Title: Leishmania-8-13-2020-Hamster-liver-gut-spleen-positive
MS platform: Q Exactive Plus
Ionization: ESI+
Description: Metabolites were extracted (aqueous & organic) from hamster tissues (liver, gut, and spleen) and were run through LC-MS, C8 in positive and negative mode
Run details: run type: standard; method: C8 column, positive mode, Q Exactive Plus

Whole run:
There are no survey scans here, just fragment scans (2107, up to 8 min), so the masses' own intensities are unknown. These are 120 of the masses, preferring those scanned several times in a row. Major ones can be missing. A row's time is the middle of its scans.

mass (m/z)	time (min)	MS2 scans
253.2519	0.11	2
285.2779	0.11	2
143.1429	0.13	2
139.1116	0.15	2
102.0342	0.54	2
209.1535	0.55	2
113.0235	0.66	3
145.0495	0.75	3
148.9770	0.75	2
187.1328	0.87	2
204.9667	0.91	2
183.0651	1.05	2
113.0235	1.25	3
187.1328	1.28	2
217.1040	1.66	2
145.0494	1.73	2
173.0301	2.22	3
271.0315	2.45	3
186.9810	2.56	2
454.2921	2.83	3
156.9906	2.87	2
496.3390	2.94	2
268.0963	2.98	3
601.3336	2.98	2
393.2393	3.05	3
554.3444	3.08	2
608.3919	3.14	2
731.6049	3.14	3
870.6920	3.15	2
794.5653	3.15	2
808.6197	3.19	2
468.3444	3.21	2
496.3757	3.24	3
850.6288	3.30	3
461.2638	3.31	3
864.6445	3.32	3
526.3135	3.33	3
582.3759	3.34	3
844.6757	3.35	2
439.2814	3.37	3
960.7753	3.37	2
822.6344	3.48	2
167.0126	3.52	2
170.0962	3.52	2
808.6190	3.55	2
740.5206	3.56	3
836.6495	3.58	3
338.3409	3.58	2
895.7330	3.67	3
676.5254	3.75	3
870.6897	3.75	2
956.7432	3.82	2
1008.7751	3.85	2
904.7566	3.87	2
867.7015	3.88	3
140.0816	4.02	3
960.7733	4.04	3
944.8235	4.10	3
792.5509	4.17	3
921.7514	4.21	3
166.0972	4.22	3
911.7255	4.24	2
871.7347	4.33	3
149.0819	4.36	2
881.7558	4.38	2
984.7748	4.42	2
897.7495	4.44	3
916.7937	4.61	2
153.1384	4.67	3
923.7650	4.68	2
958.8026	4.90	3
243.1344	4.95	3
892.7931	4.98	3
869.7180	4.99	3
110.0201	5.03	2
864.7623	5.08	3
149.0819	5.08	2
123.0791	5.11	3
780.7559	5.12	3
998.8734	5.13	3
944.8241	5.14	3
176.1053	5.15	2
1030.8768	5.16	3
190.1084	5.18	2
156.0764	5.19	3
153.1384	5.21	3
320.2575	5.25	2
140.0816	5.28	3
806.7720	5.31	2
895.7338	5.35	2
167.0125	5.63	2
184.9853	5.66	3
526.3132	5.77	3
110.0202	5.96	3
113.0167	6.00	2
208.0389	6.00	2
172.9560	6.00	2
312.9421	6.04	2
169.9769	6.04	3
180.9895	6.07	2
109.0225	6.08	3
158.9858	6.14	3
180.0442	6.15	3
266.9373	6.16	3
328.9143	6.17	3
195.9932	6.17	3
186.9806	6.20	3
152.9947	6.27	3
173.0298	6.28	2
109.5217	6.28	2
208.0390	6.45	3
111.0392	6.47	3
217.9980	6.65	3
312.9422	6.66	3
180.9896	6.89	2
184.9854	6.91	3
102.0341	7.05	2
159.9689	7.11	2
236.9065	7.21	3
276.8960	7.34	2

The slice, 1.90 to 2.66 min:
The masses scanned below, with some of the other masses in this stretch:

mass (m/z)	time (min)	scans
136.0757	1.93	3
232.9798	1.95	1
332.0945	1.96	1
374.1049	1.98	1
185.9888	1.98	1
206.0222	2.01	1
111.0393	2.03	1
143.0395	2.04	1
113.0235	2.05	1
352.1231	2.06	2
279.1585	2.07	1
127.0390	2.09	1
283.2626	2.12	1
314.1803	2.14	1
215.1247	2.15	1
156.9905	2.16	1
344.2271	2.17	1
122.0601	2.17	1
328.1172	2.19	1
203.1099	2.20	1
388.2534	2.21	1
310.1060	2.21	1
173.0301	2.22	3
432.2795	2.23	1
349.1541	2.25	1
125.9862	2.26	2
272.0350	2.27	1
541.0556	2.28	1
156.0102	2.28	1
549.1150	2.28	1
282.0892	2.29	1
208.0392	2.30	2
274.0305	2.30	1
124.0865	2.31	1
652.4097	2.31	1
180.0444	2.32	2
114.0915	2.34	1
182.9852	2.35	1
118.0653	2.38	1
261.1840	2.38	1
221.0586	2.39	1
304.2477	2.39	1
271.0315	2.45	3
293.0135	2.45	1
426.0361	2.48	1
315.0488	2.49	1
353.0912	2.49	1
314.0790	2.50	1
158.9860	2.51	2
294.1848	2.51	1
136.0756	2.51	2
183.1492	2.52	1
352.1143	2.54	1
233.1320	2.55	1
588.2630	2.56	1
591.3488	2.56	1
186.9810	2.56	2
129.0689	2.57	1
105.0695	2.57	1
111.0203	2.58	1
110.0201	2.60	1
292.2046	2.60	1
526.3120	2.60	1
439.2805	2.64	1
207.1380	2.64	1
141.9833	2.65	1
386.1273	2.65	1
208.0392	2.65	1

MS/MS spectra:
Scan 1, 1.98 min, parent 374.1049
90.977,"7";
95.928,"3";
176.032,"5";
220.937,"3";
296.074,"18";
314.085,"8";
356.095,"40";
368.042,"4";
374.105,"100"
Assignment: C13H21NNaO10+; most likely C13H21NO10 as [M+Na]+. No structure assigned. (p = 0.95).
Possible structures for C13H21NO10 [M+Na]+ (probability):
  N-Acetyl-9-O-acetylneuraminic acid, CC(=O)NC1C(O)CC(O)(C(=O)O)OC1C(O)C(O)COC(C)=O (21%)
  CC(=O)NC1C(OC(C)=O)CC(O)(C(=O)O)OC1C(O)C(O)CO (18%)
  7-O-Acetyl-N-acetylneuraminic acid, CC(=O)NC1C(O)CC(O)(C(=O)O)OC1C(OC(C)=O)C(O)CO (11%)
  CC(=O)N(C(C)=O)C1C(O)CC(O)(C(=O)O)OC1C(O)C(O)CO (4%)
  other (46%)
Annotated peaks:
  176.032 = C7H7NNaO3+ (loss of C6H14O7)
  296.074 = C11H15NNaO7+ (loss of C2H6O3)
  314.085 = C11H17NNaO8+ (loss of C2H4O2)
  356.095 = C13H19NNaO9+ (loss of H2O)
  374.105 = precursor

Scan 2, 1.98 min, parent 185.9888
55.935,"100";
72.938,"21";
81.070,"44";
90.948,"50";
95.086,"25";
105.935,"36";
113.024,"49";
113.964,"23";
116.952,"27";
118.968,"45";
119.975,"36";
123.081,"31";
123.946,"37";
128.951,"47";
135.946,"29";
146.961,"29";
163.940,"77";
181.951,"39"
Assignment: Likely inorganic or metal-containing ion. (p = 0.80)

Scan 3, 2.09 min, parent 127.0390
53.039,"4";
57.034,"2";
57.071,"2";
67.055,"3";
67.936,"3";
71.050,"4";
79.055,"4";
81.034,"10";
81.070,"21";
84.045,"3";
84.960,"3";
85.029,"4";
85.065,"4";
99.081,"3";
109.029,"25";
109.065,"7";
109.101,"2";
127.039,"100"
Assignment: Composition C6H7O3+; not identified further. (p = 1.00).
Annotated peaks:
  53.039 = C4H5+ (loss of C2H2O3)
  57.034 = C3H5O+ (loss of C3H2O2)
  71.050 = C4H7O+ (loss of C2O2)
  81.034 = C5H5O+ (loss of CH2O2)
  85.029 = C4H5O2+ (loss of C2H2O)
  109.029 = C6H5O2+ (loss of H2O)
  127.039 = precursor

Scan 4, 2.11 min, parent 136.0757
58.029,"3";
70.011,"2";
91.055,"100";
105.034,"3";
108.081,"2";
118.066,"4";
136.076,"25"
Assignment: Composition C8H10NO+; not identified further. (p = 1.00). Likely class: Benzene and substituted derivatives.
Annotated peaks:
  91.055 = C7H7+ (loss of CH3NO)
  136.076 = precursor

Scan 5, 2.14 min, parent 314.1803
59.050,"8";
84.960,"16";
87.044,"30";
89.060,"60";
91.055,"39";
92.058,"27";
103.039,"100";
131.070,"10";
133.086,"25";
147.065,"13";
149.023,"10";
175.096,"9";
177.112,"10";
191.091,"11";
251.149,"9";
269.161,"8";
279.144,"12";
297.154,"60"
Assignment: Probably not a sample metabolite as such: magnesium adduct ion, MgC12H26N4O4+. (p = 0.51)

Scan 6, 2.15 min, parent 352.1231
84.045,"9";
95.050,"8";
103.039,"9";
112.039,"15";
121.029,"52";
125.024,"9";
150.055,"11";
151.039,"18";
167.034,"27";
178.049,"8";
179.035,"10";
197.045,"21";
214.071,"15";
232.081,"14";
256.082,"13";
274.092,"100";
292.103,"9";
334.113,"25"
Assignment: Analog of Aceneuramic acid (CC(=O)NC(C(O)CC(=O)C(=O)O)C(O)C(O)C(O)CO); mass difference +42.0106, +C2H2O. (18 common, 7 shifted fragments) Formula C13H21NO10, [M+H]+. Probably an acetyl group added; the site is not known. The link is tentative.
Annotated peaks:
  84.045 = C4H6NO+
  95.050 = C6H7O+
  103.039 = C4H7O3+
  112.039 = C5H6NO2+
  121.029 = C7H5O2+
  125.024 = C6H5O3+
  150.055 = C8H8NO2+
  151.039 = C8H7O3+
  167.034 = C8H7O4+
  179.035 = C9H7O4+
  232.081 = C9H14NO6+ (loss of C4H8O4)
  256.082 = C11H14NO6+
  274.092 = C11H16NO7+ (loss of C2H6O3)
  292.103 = C11H18NO8+ (loss of C2H4O2)
  334.113 = C13H20NO9+ (loss of H2O)

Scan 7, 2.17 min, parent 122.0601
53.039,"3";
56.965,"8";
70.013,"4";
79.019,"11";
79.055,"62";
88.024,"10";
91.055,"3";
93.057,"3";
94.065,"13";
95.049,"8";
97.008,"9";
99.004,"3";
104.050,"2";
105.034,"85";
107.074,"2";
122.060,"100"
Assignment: Composition C7H8NO+; not identified further. (p = 1.00).
Annotated peaks:
  79.019 = C5H3O+ (loss of C2H5N)
  79.055 = C6H7+ (loss of HNCO)
  94.065 = C6H8N+ (loss of CO)
  95.049 = C6H7O+ (loss of HCN)
  105.034 = C7H5O+ (loss of NH3)
  122.060 = precursor

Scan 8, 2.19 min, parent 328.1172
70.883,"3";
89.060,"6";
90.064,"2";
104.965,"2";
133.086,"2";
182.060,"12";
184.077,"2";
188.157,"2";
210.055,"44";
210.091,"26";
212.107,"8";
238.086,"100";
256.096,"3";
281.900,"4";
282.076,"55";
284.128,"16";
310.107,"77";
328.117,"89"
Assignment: C18H18NO5+; most likely C18H17NO5 as [M+H]+. No structure assigned.

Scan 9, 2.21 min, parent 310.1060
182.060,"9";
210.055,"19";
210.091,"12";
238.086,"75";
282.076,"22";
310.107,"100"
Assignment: Appears at about the same time as scan 8, and the two masses fit one molecule, C18H17NO5, as [M+H]+ there and [M+H-H2O]+ here. So this ion is probably C18H16NO4+.

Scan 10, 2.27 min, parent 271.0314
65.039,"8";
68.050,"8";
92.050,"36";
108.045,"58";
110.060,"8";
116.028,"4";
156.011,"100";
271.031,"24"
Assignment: [M+H]+ of sulfamethizole (C9H10N4O2S2); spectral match. Cc1nnc(NS(=O)(=O)c2ccc(N)cc2)s1.
Annotated peaks:
  65.039 = C5H5+
  68.050 = C4H6N+
  92.050 = C6H6N+ (*c1ccc(N)cc1)
  108.045 = C6H6NO+ (loss of C3H5N3OS2)
  110.060 = C6H8NO+ (loss of C3H3N3OS2)
  116.028 = C3H6N3S+ (loss of C6H5NO2S)
  156.011 = C6H6NO2S+ (*S(=O)(=O)c1ccc(N)cc1)
  271.031 = precursor

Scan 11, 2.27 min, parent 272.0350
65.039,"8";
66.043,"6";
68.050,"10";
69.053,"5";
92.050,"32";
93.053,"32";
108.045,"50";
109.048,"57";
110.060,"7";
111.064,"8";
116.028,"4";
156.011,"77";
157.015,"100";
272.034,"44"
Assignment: Likely sulfamethizole, Cc1nnc(NS(=O)(=O)c2ccc(N)cc2)s1 (C9H10N4O2S2, [M+H]+). The selected precursor is its M+1 isotope peak. (p = 0.80)

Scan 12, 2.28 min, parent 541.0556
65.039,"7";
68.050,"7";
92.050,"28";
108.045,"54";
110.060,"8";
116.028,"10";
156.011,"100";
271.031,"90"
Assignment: The ion at 271.031 would be the monomer if this is a proton-bound dimer. Fragments with one fitting formula: 110.060 C6H8NO+, 108.045 C6H6NO+, 92.050 C6H6N+, 68.050 C4H6N+, 65.039 C5H5+.

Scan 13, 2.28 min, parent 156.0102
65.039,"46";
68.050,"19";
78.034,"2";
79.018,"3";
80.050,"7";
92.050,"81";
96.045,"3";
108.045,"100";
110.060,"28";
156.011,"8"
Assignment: Composition C6H6NO2S+; not identified further. (p = 1.00).
Annotated peaks:
  65.039 = C5H5+ (loss of CHNO2S)
  68.050 = C4H6N+ (loss of C2O2S)
  80.050 = C5H6N+ (loss of CO2S)
  92.050 = C6H6N+ (loss of O2S)
  108.045 = C6H6NO+ (loss of OS)
  156.011 = precursor

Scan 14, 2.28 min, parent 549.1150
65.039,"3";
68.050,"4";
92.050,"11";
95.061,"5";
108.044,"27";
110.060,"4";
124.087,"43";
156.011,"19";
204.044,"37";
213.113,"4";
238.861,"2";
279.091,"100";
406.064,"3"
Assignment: Fragments with one fitting formula: 124.087 C6H10N3+, 92.050 C6H6N+.

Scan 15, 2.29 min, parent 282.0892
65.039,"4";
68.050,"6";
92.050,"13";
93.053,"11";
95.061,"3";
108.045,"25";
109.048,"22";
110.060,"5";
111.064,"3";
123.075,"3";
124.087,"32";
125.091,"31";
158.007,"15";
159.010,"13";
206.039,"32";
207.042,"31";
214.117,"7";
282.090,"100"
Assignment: Fragments with one fitting formula: 124.087 C6H10N3+, 110.060 C6H8NO+, 108.045 C6H6NO+, 95.061 C5H7N2+, 92.050 C6H6N+, 68.050 C4H6N+, 65.039 C5H5+.

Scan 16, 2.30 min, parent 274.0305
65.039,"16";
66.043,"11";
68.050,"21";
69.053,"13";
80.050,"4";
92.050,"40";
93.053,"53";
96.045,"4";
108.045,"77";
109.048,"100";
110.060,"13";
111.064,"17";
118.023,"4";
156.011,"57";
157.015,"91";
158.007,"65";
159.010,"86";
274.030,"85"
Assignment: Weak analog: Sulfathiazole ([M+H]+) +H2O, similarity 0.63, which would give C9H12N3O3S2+. Ranked ion formulas (unconfirmed): C9H12N3O3S2+ 0.52. Top candidate: [M+H]+ of C9H11N3O3S2. If C9H12N3O3S2+: fragments: 157.015 C7H9S2+, 156.011 C6H6NO2S+, 110.060 C6H8NO+, 108.045 C6H6NO+, 92.050 C6H6N+, 68.050 C4H6N+, 65.039 C5H5+.

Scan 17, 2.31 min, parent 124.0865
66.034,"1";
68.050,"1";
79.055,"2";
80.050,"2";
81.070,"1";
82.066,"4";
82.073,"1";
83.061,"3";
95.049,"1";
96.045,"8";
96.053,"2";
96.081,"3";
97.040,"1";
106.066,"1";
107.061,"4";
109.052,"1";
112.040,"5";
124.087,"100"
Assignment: Tentative composition C6H10N3+. The call may need more than this one scan.

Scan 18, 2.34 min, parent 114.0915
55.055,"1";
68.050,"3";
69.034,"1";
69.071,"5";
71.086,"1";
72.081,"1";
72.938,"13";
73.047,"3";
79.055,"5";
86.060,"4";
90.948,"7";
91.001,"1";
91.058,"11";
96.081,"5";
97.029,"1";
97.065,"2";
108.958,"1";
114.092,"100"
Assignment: C6H12NO+; most likely C6H11NO as [M+H]+. No structure assigned.

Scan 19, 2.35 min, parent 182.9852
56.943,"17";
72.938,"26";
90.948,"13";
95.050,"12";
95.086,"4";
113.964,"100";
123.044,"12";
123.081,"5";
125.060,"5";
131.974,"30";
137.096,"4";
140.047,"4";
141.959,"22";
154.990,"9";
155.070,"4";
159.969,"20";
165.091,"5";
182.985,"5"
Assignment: Likely inorganic or metal-containing ion. (p = 0.80)

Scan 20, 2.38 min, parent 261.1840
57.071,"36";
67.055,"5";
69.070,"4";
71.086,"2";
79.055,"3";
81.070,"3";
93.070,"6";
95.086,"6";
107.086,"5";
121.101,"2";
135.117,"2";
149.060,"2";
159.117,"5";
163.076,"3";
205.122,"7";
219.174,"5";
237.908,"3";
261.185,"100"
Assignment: Composition C17H25O2+; not identified further. (p = 0.99).
Annotated peaks:
  57.071 = C4H9+
  67.055 = C5H7+ (loss of C12H18O2)
  69.070 = C5H9+ (loss of C12H16O2)
  71.086 = C5H11+ (loss of C12H14O2)
  79.055 = C6H7+ (loss of C11H18O2)
  81.070 = C6H9+ (loss of C11H16O2)
  93.070 = C7H9+ (loss of C10H16O2)
  95.086 = C7H11+ (loss of C10H14O2)
  107.086 = C8H11+ (loss of C9H14O2)
  121.101 = C9H13+ (loss of C8H12O2)
  135.117 = C10H15+ (loss of C7H10O2)
  149.060 = C9H9O2+ (loss of C8H16)
  159.117 = C12H15+ (loss of C5H10O2)
  163.076 = C10H11O2+ (loss of C7H14)
  205.122 = C13H17O2+ (loss of C4H8)
  219.174 = C15H23O+ (loss of C2H2O)
  261.185 = precursor

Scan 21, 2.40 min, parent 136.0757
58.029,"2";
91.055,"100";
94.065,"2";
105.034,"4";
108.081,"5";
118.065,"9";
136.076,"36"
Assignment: Composition C8H10NO+; not identified further. (p = 1.00). Likely class: Benzene and substituted derivatives.
Annotated peaks:
  91.055 = C7H7+ (loss of CH3NO)
  105.034 = C7H5O+ (loss of CH5N)
  108.081 = C7H10N+ (loss of CO)
  118.065 = C8H8N+ (loss of H2O)
  136.076 = precursor

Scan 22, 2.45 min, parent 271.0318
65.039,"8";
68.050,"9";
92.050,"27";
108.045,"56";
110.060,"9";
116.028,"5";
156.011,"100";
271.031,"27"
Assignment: C9H10N4O2S2, seen as [M+H]+. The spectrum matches sulfamethizole, Cc1nnc(NS(=O)(=O)c2ccc(N)cc2)s1 (MSI level 2). Stereochemistry is not determined.
Annotated peaks:
  65.039 = C5H5+
  68.050 = C4H6N+
  92.050 = C6H6N+ (*c1ccc(N)cc1)
  108.045 = C6H6NO+ (loss of C3H5N3OS2)
  110.060 = C6H8NO+ (loss of C3H3N3OS2)
  116.028 = C3H6N3S+ (loss of C6H5NO2S)
  156.011 = C6H6NO2S+ (*S(=O)(=O)c1ccc(N)cc1)
  271.031 = precursor

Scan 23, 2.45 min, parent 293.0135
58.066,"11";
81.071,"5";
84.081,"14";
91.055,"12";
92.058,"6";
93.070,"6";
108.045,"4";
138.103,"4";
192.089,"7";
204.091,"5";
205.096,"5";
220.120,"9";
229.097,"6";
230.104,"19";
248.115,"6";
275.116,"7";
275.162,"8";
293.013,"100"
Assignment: Appears at about the same time as scan 10, and the two masses fit one molecule, C9H10N4O2S2, as [M+H]+ there and [M+Na]+ here. That would make the ion C9H10N4NaO2S2+.

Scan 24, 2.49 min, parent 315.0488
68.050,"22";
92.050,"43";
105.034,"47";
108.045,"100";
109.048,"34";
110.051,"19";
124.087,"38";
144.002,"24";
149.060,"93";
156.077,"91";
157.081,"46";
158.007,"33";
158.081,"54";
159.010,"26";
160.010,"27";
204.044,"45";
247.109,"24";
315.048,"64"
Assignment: Fragments with one fitting formula: 156.077 C6H10N3O2+, 124.087 C6H10N3+, 108.045 C6H6NO+, 92.050 C6H6N+, 68.050 C4H6N+.

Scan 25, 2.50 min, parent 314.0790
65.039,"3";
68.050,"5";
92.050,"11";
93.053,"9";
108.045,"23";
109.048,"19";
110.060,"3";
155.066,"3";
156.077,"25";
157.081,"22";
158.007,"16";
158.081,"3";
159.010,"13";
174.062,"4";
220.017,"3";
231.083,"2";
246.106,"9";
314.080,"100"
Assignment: Fragments with one fitting formula: 156.077 C6H10N3O2+, 110.060 C6H8NO+, 108.045 C6H6NO+, 92.050 C6H6N+, 68.050 C4H6N+, 65.039 C5H5+.

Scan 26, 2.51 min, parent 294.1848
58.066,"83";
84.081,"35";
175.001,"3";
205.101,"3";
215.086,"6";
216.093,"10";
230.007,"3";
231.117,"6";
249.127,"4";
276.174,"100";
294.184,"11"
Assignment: [M+H]+ of C20H23NO; best candidate, uncertain: E-10-Hydroxyamitriptyline, CN(C)CCC=C1c2ccccc2CC(O)c2ccccc21. (p = 0.69).
Possible structures for C20H23NO [M+H]+ (probability):
  E-10-Hydroxyamitriptyline, CN(C)CCC=C1c2ccccc2CC(O)c2ccccc21 (69%)
  CN(C)CCCC1(O)c2ccccc2C=Cc2ccccc21 (7%)
  other (24%)
Annotated peaks:
  58.066 = C3H8N+
  84.081 = C5H10N+
  231.117 = C18H15+
  276.174 = C20H22N+ (loss of H2O)
  294.184 = precursor

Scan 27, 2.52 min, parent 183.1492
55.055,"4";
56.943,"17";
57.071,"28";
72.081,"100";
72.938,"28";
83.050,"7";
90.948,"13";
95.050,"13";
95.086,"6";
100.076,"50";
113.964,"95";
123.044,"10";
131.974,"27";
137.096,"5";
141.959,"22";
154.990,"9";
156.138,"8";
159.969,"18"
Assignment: Likely inorganic or metal-containing ion. This scan alone may not settle the call. (p = 0.78)

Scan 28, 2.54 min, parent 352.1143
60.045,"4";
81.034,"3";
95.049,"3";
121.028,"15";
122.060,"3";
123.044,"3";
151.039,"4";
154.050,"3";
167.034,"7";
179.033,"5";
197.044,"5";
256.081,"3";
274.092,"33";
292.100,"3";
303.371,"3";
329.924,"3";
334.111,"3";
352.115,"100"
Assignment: Fragments with one fitting formula: 95.049 C6H7O+, 81.034 C5H5O+, 60.045 C2H6NO+.

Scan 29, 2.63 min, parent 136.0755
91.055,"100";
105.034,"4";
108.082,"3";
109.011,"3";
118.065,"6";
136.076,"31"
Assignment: Composition C8H10NO+; not identified further. (p = 1.00). Likely class: Benzene and substituted derivatives.
Annotated peaks:
  91.055 = C7H7+ (loss of CH3NO)
  118.065 = C8H8N+ (loss of H2O)
  136.076 = precursor

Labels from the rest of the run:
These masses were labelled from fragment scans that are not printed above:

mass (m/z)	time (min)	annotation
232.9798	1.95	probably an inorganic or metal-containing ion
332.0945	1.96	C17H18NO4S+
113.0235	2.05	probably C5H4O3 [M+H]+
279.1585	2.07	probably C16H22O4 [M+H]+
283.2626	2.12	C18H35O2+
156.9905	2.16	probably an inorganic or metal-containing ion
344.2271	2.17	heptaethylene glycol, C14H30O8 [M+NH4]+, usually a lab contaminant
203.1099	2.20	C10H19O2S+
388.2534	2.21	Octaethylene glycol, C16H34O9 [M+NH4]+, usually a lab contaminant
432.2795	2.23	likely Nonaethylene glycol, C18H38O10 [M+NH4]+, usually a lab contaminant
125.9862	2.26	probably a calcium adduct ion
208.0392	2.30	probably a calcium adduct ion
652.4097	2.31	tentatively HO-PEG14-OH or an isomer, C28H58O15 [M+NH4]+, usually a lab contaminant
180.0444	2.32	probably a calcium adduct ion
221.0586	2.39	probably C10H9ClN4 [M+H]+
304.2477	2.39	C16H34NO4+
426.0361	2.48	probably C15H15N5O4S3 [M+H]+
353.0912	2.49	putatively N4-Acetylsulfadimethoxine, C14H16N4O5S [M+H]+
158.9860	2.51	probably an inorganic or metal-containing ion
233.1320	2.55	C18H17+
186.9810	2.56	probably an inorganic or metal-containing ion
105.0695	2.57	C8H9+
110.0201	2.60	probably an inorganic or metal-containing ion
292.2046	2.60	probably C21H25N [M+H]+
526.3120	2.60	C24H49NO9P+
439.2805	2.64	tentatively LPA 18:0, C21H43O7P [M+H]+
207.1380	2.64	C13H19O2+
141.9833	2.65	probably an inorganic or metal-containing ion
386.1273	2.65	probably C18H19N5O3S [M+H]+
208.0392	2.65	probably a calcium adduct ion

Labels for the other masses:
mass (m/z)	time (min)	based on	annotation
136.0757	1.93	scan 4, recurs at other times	C8H10NO+ (perhaps background, or a peak's tail)
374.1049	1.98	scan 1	probably C13H21NO10 [M+Na]+
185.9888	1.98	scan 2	probably an inorganic or metal-containing ion
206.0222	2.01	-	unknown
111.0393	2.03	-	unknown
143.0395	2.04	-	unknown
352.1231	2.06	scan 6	probably C13H21NO10 [M+H]+
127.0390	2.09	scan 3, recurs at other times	C6H7O3+ (perhaps background, or a peak's tail)
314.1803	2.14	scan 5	probably a magnesium adduct ion
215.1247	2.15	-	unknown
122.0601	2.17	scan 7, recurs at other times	C7H8NO+ (perhaps background, or a peak's tail)
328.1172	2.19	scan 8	probably C18H17NO5 [M+H]+
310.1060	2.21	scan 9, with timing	probably [M+H-H2O]+ of the molecule that gives 328.1172 (C18H17NO5)
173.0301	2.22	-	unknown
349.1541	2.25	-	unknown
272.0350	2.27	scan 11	perhaps an isotope peak of C9H11N4O2S2+
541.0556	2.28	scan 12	unknown
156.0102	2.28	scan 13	C6H6NO2S+
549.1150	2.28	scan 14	unknown
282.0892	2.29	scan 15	unknown
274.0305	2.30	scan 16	unknown
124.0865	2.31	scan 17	tentatively C6H10N3+
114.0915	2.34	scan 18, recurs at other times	probably C6H11NO [M+H]+ (perhaps background, or a peak's tail)
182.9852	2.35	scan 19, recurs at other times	probably an inorganic or metal-containing ion (perhaps background, or a peak's tail)
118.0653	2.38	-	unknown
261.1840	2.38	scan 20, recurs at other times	C17H25O2+ (perhaps background, or a peak's tail)
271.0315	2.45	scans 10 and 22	putatively sulfamethizole, C9H10N4O2S2 [M+H]+, often an added standard
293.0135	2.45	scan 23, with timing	probably [M+Na]+ of the molecule that gives 271.0315 (putatively sulfamethizole), often an added standard
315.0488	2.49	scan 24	unknown
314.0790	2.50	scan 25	unknown
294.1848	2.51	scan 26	tentatively E-10-Hydroxyamitriptyline, C20H23NO [M+H]+
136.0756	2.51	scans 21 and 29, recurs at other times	C8H10NO+ (perhaps background, or a peak's tail)
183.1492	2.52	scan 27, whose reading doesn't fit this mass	unknown
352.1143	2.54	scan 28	unknown
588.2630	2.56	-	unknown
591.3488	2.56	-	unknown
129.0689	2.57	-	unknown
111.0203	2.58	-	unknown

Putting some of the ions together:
- At 2.19 min, 2 masses probably come from one molecule, C18H17NO5: 328.1172 [M+H]+ and 310.1060 [M+H-H2O]+.
- At 2.45 min, 2 masses probably come from one molecule, putatively sulfamethizole (C9H10N4O2S2), often an added standard: 271.0315 [M+H]+ and 293.0135 [M+Na]+.